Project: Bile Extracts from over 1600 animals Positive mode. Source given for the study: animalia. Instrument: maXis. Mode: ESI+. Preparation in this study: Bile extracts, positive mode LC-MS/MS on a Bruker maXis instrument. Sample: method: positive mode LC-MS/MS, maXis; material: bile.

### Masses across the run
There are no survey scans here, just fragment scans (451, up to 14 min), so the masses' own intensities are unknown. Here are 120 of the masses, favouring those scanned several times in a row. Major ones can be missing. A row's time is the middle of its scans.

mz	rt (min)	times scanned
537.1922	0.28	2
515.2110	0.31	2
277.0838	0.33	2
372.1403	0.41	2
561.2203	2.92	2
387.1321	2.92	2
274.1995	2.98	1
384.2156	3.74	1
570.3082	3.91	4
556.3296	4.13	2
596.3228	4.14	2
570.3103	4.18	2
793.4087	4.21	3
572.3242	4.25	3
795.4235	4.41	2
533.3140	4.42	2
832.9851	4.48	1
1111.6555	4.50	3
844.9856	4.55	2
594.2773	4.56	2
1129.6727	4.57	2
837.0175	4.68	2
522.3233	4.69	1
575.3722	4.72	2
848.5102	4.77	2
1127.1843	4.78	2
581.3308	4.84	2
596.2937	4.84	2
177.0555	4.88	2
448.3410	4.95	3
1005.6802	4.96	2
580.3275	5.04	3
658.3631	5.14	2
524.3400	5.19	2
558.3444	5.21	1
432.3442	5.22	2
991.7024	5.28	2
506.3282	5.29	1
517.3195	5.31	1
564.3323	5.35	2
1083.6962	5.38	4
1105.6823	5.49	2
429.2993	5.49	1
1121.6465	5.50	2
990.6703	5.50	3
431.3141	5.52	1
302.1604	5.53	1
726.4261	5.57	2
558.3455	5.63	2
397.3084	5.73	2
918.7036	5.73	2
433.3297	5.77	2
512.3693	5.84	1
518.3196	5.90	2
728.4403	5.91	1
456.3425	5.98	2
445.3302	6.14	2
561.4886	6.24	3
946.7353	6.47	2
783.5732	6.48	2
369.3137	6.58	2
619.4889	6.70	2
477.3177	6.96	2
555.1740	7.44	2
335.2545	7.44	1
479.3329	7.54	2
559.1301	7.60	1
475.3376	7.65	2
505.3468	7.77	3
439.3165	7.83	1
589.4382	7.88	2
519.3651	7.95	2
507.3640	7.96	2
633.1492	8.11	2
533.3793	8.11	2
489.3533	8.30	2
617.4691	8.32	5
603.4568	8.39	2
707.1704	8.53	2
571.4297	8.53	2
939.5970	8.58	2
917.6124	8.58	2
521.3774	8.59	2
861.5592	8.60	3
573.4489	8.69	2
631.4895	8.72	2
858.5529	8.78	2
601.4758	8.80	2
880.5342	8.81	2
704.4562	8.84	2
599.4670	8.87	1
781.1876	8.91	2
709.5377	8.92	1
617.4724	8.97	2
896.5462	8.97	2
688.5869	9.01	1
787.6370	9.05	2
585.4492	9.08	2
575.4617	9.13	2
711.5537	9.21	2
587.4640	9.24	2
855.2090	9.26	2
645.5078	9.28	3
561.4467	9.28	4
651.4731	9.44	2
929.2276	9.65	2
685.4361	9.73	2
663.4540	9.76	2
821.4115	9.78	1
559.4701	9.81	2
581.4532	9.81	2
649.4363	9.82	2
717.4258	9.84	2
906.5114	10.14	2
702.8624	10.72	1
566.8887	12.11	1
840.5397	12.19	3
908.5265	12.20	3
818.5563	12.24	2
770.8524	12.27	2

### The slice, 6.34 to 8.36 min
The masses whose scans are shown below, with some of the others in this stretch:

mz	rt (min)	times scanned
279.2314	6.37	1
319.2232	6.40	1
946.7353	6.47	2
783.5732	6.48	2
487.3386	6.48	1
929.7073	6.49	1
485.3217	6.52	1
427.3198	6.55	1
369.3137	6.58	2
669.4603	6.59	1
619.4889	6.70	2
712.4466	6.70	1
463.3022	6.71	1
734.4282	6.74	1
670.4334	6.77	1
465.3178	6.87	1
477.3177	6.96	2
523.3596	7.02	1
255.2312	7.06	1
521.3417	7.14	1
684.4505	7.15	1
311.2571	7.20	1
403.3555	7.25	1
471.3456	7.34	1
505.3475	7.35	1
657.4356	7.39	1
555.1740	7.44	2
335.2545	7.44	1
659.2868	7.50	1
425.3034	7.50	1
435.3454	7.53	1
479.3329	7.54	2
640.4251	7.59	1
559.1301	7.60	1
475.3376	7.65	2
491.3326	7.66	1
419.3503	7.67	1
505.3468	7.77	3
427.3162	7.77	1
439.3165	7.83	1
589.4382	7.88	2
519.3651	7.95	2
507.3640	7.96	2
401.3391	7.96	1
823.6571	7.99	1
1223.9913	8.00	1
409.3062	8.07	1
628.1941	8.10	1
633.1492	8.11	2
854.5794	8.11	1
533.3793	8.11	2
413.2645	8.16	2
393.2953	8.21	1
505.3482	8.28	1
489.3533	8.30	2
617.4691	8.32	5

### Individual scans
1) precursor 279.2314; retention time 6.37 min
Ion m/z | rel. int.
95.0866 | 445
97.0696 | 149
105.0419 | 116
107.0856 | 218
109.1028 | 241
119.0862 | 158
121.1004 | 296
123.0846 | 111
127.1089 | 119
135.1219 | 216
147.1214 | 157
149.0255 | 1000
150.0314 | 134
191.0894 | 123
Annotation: Best ion formula, uncertain: C18H31O2+. Much of the strong signal is not assigned to this ion.

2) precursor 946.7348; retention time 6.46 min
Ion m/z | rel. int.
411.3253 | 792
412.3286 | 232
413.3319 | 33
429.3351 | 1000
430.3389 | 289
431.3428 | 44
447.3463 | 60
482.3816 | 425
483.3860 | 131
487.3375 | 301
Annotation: Best ion formula, uncertain: C56H100NO10+. Another ion of the same compound would help confirm this.
Peak formulas, by exact mass: 411.3253 = C28H43O2+; 429.3351 = C28H45O3+; 447.3463 = C28H47O4+

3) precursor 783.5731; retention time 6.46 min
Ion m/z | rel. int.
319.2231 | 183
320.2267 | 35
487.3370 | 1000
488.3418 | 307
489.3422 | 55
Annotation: A weak lead: PC 34:1, C42H82NO8P, [M+Na]+. What was isolated is the M+1 isotope of that ion.

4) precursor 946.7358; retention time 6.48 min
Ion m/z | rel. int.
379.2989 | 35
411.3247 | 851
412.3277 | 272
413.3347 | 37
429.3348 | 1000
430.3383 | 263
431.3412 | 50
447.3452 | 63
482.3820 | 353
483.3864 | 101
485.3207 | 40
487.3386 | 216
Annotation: Likely formula C28H48O5 ([2M+NH4]+, ion C56H100NO10+). Class: Steroids and steroid derivatives. Another ion of the same compound would help confirm this.
Peak formulas, by exact mass: 411.3247 = C28H43O2+; 429.3348 = C28H45O3+; 447.3452 = C28H47O4+

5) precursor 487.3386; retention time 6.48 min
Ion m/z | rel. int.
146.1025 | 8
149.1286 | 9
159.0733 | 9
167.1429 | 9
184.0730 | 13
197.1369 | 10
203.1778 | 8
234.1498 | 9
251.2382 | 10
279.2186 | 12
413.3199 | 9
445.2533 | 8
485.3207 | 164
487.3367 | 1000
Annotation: Comes out with scan 4, and together they fit one molecule, C28H48O5, as [2M+NH4]+ there and [M+Na]+ here. That would make the ion C28H48NaO5+.

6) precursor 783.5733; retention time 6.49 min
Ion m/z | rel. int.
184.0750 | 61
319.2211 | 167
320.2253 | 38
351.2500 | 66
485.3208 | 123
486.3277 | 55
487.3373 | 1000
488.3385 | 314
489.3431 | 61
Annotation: A weak lead: PC 34:1, C42H82NO8P, [M+Na]+. What was isolated is the M+1 isotope of that ion.

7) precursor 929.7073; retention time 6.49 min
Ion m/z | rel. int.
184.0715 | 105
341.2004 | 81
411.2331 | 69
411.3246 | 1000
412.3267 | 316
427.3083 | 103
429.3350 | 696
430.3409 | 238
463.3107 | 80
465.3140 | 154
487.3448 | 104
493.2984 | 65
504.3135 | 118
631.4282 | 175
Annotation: Elutes with scan 4, and the two masses fit one molecule, C28H48O5, as [2M+NH4]+ there and [2M+H]+ here. So this ion is probably C56H97O10+.
Peak formulas, by exact mass: 411.2331 = C29H31O2+; 411.3246 = C28H43O2+; 427.3083 = C24H43O6+; 429.3350 = C28H45O3+; 465.3140 = C34H41O+; 487.3448 = C30H47O5+

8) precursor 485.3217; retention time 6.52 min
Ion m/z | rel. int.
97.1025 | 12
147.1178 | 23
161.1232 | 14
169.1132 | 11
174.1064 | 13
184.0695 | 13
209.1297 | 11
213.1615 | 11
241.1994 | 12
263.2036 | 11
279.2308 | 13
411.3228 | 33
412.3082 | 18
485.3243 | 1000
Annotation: Mass differences fit C2H2O3 to 411.3228. Fragments with one fitting formula: 147.1178 C11H15+, 97.1025 C7H13+.

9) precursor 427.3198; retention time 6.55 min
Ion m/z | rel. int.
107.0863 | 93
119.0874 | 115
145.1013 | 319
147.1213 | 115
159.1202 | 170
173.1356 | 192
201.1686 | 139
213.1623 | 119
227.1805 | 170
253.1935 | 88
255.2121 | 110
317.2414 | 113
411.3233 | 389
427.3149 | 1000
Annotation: Fragments with one fitting formula: 145.1013 C11H13+, 107.0863 C8H11+.

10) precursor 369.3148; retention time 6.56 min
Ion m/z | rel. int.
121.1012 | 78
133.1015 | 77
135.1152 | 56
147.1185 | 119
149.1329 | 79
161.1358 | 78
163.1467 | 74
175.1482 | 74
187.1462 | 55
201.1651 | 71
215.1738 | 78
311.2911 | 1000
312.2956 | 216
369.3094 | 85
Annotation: Composition C26H41O+; not identified further. This scan alone may not settle the call. Much of the strong signal is not assigned to this ion.

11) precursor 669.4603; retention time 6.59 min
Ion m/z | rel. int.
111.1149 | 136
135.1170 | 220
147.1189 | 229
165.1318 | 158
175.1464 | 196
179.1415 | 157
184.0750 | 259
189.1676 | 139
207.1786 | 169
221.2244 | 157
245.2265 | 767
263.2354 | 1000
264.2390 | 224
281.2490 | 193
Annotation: Fragments with one fitting formula: 135.1170 C10H15+.

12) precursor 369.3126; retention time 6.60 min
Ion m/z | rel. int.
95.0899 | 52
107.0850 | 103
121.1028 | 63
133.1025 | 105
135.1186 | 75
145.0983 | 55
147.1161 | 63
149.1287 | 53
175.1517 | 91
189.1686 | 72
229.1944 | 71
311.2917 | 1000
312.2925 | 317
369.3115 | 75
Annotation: Composition C26H41O+; not identified further. This scan alone may not settle the call. Much of the strong signal is not assigned to this ion.

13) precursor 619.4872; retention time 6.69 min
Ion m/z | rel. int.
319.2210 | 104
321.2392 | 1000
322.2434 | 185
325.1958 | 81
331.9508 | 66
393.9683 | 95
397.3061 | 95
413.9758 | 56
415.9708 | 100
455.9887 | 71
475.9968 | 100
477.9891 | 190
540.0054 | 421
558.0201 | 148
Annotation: Composition C36H68NaO6+; not identified further. Much of the strong signal is not assigned to this ion.

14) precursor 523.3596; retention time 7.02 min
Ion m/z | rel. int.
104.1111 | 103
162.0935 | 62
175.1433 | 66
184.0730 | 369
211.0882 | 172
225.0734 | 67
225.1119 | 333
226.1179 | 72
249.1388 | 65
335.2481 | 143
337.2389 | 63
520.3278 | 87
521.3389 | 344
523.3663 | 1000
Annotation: Best ion formula, uncertain: C26H53NO7P+. What was isolated is the M+1 isotope of that ion.

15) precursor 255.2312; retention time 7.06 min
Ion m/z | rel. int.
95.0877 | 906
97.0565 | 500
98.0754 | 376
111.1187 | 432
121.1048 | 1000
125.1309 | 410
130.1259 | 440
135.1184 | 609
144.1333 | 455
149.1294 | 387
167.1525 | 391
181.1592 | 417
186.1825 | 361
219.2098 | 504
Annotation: Composition C16H31O2+; not identified further. Much of the strong signal is not assigned to this ion.

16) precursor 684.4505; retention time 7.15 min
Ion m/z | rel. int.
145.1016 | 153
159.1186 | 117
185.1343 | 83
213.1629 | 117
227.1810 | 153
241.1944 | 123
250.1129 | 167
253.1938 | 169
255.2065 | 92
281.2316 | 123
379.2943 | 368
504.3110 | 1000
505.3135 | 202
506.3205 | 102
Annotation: Fragments with one fitting formula: 145.1016 C11H13+.

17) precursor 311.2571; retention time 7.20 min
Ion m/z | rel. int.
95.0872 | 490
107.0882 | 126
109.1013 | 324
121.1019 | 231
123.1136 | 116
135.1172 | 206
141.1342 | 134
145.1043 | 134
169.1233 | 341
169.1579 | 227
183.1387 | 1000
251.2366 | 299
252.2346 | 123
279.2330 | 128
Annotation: A weak lead: FA 18:2;O methyl ester, C19H34O3, [M+H]+.
Peak formulas, by exact mass: 109.1013 = C8H13+; 121.1019 = C9H13+ loss of C10H22O3; 135.1172 = C10H15+ loss of C9H20O3; 169.1233 = C10H17O2+ loss of C9H18O; 169.1579 = C11H21O+ loss of C8H14O2; 183.1387 = C11H19O2+ loss of C8H16O; 251.2366 = C17H31O+ loss of C2H4O2; 279.2330 = C18H31O2+ loss of CH4O

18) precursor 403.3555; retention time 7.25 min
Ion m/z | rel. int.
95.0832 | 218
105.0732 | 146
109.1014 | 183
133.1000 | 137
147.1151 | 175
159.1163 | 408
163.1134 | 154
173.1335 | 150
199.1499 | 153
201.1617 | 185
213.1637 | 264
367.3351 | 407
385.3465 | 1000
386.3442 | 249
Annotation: Likely formula C27H46O2 ([M+H]+, ion C27H47O2+). Class: Steroids and steroid derivatives.
Chance of each structure for C27H46O2 [M+H]+: CC(C)CCCC(C)C1CCC2C3CC4OC45CC(O)CCC5(C)C3CCC12C, p=14%; 4beta-hydroxy-cholesterol (LMST01010014), CC(C)CCCC(C)C1CCC2C3CC=C4C(O)C(O)CCC4(C)C3CCC12C, p=11%; CC(C)CCCC(C)C1CCC2C3CC(O)C4(C)CC(O)CCC4=C3CCC12C, p=8%; 5Alpha-Cholestan-3Beta-Ol-6-One, CC(C)CCCC(C)C1CCC2C3CC(=O)C4CC(O)CCC4(C)C3CCC12C, p=6%; CC(C)CCCC(C)C1CCC2C3CC=C4CC(O)CCC4(C)C3C(O)CC12C, p=5%; other, p=56%
Peak formulas, by exact mass: 109.1014 = C8H13+; 133.1000 = C10H13+; 159.1163 = C12H15+; 163.1134 = C11H15O+; 173.1335 = C13H17+; 199.1499 = C15H19+; 213.1637 = C16H21+; 367.3351 = C27H43+ loss of 2 H2O; 385.3465 = C27H45O+ loss of H2O

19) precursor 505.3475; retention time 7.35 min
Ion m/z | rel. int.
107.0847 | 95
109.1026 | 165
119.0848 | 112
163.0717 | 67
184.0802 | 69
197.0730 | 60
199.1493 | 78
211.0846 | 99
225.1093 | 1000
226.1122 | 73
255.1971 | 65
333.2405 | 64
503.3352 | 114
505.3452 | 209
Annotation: Fragments with one fitting formula: 109.1026 C8H13+. Ranked ion formulas (unconfirmed): C25H49N2O8+, score 0.16.

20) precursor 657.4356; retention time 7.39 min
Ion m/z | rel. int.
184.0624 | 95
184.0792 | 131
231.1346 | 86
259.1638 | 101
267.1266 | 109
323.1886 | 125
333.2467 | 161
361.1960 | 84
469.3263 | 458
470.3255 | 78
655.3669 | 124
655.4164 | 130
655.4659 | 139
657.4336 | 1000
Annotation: Composition C39H61O8+; not identified further. This scan alone may not settle the call.

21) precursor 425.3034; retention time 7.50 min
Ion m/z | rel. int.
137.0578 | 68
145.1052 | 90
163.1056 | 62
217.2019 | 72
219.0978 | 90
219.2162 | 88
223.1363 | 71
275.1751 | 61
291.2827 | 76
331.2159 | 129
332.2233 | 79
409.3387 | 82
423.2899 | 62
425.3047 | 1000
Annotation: Best ion formula, uncertain: C28H41O3+. This scan alone may not settle the call.

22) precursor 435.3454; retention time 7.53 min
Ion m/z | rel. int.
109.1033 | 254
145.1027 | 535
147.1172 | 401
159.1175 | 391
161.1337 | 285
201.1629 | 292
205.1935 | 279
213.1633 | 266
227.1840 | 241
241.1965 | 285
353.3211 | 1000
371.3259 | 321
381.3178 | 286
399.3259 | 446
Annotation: Likely formula C27H46O4 ([M+H]+, ion C27H47O4+).
Peak formulas, by exact mass: 145.1027 = C11H13+; 147.1172 = C11H15+; 159.1175 = C12H15+; 161.1337 = C12H17+; 201.1629 = C15H21+; 205.1935 = C15H25+; 213.1633 = C16H21+; 353.3211 = C26H41+; 381.3178 = C27H41O+ loss of 3 H2O; 399.3259 = C27H43O2+ loss of 2 H2O

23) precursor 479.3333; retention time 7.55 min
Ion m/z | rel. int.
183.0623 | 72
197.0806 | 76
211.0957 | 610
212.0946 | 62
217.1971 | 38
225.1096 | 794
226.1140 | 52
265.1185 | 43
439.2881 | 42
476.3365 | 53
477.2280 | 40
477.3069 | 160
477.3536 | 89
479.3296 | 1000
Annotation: Best ion formula, uncertain: C26H48NaO6+.
Peak formulas, by exact mass: 183.0623 = C7H12NaO4+; 197.0806 = C10H13O4+; 217.1971 = C16H25+; 225.1096 = C10H18NaO4+; 479.3296 = C26H48NaO6+ precursor

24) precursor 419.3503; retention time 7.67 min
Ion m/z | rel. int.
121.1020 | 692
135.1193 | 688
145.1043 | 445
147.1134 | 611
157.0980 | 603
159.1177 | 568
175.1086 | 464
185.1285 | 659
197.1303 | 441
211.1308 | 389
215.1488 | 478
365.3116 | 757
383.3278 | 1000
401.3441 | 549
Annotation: Composition C27H47O3+; not identified further. Much of the strong signal is not assigned to this ion.

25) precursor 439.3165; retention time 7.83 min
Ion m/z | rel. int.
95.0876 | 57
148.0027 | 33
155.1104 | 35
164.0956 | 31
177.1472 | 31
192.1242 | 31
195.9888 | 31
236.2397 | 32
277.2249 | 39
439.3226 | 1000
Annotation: Best ion formula, uncertain: C27H44NaO3+. Another ion of the same compound would help confirm this.

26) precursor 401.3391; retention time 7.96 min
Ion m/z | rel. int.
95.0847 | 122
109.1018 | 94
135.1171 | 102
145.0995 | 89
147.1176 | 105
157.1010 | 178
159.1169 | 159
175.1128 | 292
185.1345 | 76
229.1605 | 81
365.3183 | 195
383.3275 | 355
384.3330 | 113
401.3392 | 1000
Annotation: Likely formula C27H44O2 ([M+H]+, ion C27H45O2+).
Peak formulas, by exact mass: 95.0847 = C7H11+; 109.1018 = C8H13+; 135.1171 = C10H15+; 147.1176 = C11H15+; 157.1010 = C12H13+; 159.1169 = C12H15+; 175.1128 = C12H15O+; 229.1605 = C16H21O+ loss of C11H24O; 365.3183 = C27H41+ loss of 2 H2O; 383.3275 = C27H43O+ loss of H2O; 401.3392 = C27H45O2+ precursor

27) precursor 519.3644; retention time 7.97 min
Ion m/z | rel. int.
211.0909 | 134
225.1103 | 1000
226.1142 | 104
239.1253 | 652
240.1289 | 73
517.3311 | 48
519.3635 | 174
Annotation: Best ion formula, uncertain: C29H52NaO6+.
Peak formulas, by exact mass: 239.1253 = C11H20NaO4+; 519.3635 = C29H52NaO6+ precursor

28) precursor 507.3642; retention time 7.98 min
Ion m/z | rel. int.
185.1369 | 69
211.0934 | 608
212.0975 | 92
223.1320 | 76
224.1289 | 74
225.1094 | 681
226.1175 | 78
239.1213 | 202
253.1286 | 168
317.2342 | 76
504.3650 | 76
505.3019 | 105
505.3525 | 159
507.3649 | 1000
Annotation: Best ion formula, uncertain: C28H52NaO6+.
Peak formulas, by exact mass: 211.0934 = C9H16NaO4+; 225.1094 = C10H18NaO4+; 317.2342 = C17H33O5+ loss of C11H19NaO; 507.3649 = C28H52NaO6+ precursor

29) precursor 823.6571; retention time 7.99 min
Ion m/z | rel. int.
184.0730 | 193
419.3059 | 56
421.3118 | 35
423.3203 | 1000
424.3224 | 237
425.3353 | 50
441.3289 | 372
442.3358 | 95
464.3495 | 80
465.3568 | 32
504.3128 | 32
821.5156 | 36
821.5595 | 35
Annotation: Comes out with scan 26, and together they fit one molecule, C27H44O2, as [M+H]+ there and [2M+Na]+ here. The ion is then C54H88NaO4+.
Peak formulas, by exact mass: 423.3203 = C27H44NaO2+; 425.3353 = C27H46NaO2+

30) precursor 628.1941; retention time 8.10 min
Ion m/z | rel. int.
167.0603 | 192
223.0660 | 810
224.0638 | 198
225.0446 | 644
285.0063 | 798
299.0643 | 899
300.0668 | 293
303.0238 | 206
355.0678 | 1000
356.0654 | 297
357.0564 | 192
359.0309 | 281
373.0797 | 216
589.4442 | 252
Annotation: Reads as siloxane background ion. This scan alone may not settle the call.

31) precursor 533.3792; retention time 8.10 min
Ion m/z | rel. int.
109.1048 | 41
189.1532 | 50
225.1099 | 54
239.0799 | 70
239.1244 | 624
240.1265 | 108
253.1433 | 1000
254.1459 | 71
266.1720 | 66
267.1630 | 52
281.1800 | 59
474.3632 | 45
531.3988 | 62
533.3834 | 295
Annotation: Best ion formula, uncertain: C30H54NaO6+. Another ion of the same compound would help confirm this.
Peak formulas, by exact mass: 225.1099 = C10H18NaO4+; 239.1244 = C11H20NaO4+; 533.3834 = C30H54NaO6+ precursor

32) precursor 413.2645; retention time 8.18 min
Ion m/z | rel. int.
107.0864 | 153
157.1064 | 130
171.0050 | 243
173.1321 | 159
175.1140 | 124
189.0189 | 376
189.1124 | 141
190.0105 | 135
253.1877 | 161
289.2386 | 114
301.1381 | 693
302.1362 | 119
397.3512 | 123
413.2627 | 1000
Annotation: Best ion formula, uncertain: C24H38NaO4+.

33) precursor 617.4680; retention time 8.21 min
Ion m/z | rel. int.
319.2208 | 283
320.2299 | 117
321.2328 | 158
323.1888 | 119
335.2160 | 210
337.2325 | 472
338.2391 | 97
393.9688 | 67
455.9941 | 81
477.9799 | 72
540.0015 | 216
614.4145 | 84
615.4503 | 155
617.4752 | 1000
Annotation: Best ion formula, uncertain: C36H66NaO6+. This scan alone may not settle the call.

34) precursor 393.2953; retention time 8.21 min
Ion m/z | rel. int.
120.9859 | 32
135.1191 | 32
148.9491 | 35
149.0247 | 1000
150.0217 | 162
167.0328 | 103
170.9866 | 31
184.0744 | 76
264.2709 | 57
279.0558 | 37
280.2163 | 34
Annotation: Likely formula C22H42O4 ([M+Na]+, ion C22H42NaO4+).

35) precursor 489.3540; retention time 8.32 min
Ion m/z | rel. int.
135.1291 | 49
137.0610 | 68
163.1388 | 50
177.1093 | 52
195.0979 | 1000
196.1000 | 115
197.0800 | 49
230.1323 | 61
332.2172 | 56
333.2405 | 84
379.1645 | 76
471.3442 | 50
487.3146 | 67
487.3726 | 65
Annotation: Likely formula C28H50O5 ([M+Na]+, ion C28H50NaO5+). This scan alone may not settle the call.
Peak formulas, by exact mass: 137.0610 = C8H9O2+; 195.0979 = C9H16NaO3+; 471.3442 = C28H48NaO4+ loss of H2O

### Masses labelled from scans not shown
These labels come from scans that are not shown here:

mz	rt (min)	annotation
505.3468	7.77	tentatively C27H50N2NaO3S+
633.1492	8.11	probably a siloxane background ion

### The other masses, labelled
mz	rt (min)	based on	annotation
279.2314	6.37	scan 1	tentatively C18H31O2+ (the spectrum may be mixed)
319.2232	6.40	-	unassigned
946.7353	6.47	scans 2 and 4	probably C28H48O5 [2M+NH4]+
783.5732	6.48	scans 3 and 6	perhaps an isotope peak of C42H82NNaO8P+
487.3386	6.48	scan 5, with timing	probably [M+Na]+ of the molecule that gives 946.7353 (C28H48O5)
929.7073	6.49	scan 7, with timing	probably [2M+H]+ of the molecule that gives 946.7353 (C28H48O5)
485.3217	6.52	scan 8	unassigned
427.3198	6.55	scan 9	unassigned
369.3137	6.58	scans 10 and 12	probably C26H41O+ (the spectrum may be mixed)
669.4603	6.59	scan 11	unassigned
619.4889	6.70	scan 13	probably C36H68NaO6+ (the spectrum may be mixed)
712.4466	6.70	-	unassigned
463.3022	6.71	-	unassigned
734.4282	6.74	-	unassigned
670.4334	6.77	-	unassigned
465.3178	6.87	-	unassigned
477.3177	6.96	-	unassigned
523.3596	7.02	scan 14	perhaps an isotope peak of C26H53NO7P+
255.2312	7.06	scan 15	probably C16H31O2+ (the spectrum may be mixed)
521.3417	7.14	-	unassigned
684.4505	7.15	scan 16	unassigned
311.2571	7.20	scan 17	tentatively FA 18:2;O methyl ester, C19H34O3 [M+H]+
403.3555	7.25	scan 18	probably C27H46O2 [M+H]+
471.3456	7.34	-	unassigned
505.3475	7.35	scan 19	unassigned
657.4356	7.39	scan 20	probably C39H61O8+
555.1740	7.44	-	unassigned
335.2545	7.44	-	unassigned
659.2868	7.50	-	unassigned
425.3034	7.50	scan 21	tentatively C28H41O3+
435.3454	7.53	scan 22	probably C27H46O4 [M+H]+
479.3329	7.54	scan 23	tentatively C26H48NaO6+
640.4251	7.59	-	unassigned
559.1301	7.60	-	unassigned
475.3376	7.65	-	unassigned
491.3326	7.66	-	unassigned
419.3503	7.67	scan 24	probably C27H47O3+ (the spectrum may be mixed)
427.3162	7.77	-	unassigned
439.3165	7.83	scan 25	tentatively C27H44NaO3+
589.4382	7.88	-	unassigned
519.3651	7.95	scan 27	tentatively C29H52NaO6+
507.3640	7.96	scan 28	tentatively C28H52NaO6+
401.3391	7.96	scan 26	probably C27H44O2 [M+H]+
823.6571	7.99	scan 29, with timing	probably [2M+Na]+ of the molecule that gives 401.3391 (C27H44O2)
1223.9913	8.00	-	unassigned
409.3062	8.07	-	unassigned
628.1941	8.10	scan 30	probably a siloxane background ion
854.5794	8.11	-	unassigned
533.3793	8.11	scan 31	tentatively C30H54NaO6+
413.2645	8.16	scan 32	tentatively C24H38NaO4+
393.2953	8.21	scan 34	probably C22H42O4 [M+Na]+
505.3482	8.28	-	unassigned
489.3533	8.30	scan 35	probably C28H50O5 [M+Na]+
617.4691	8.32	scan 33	tentatively C36H66NaO6+

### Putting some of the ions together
- At 6.47 min, 3 masses probably come from one molecule, C28H48O5: 946.7353 [2M+NH4]+, 487.3386 [M+Na]+ and 929.7073 [2M+H]+.
- At 7.96 min, 2 masses probably come from one molecule, C27H44O2: 401.3391 [M+H]+ and 823.6571 [2M+Na]+.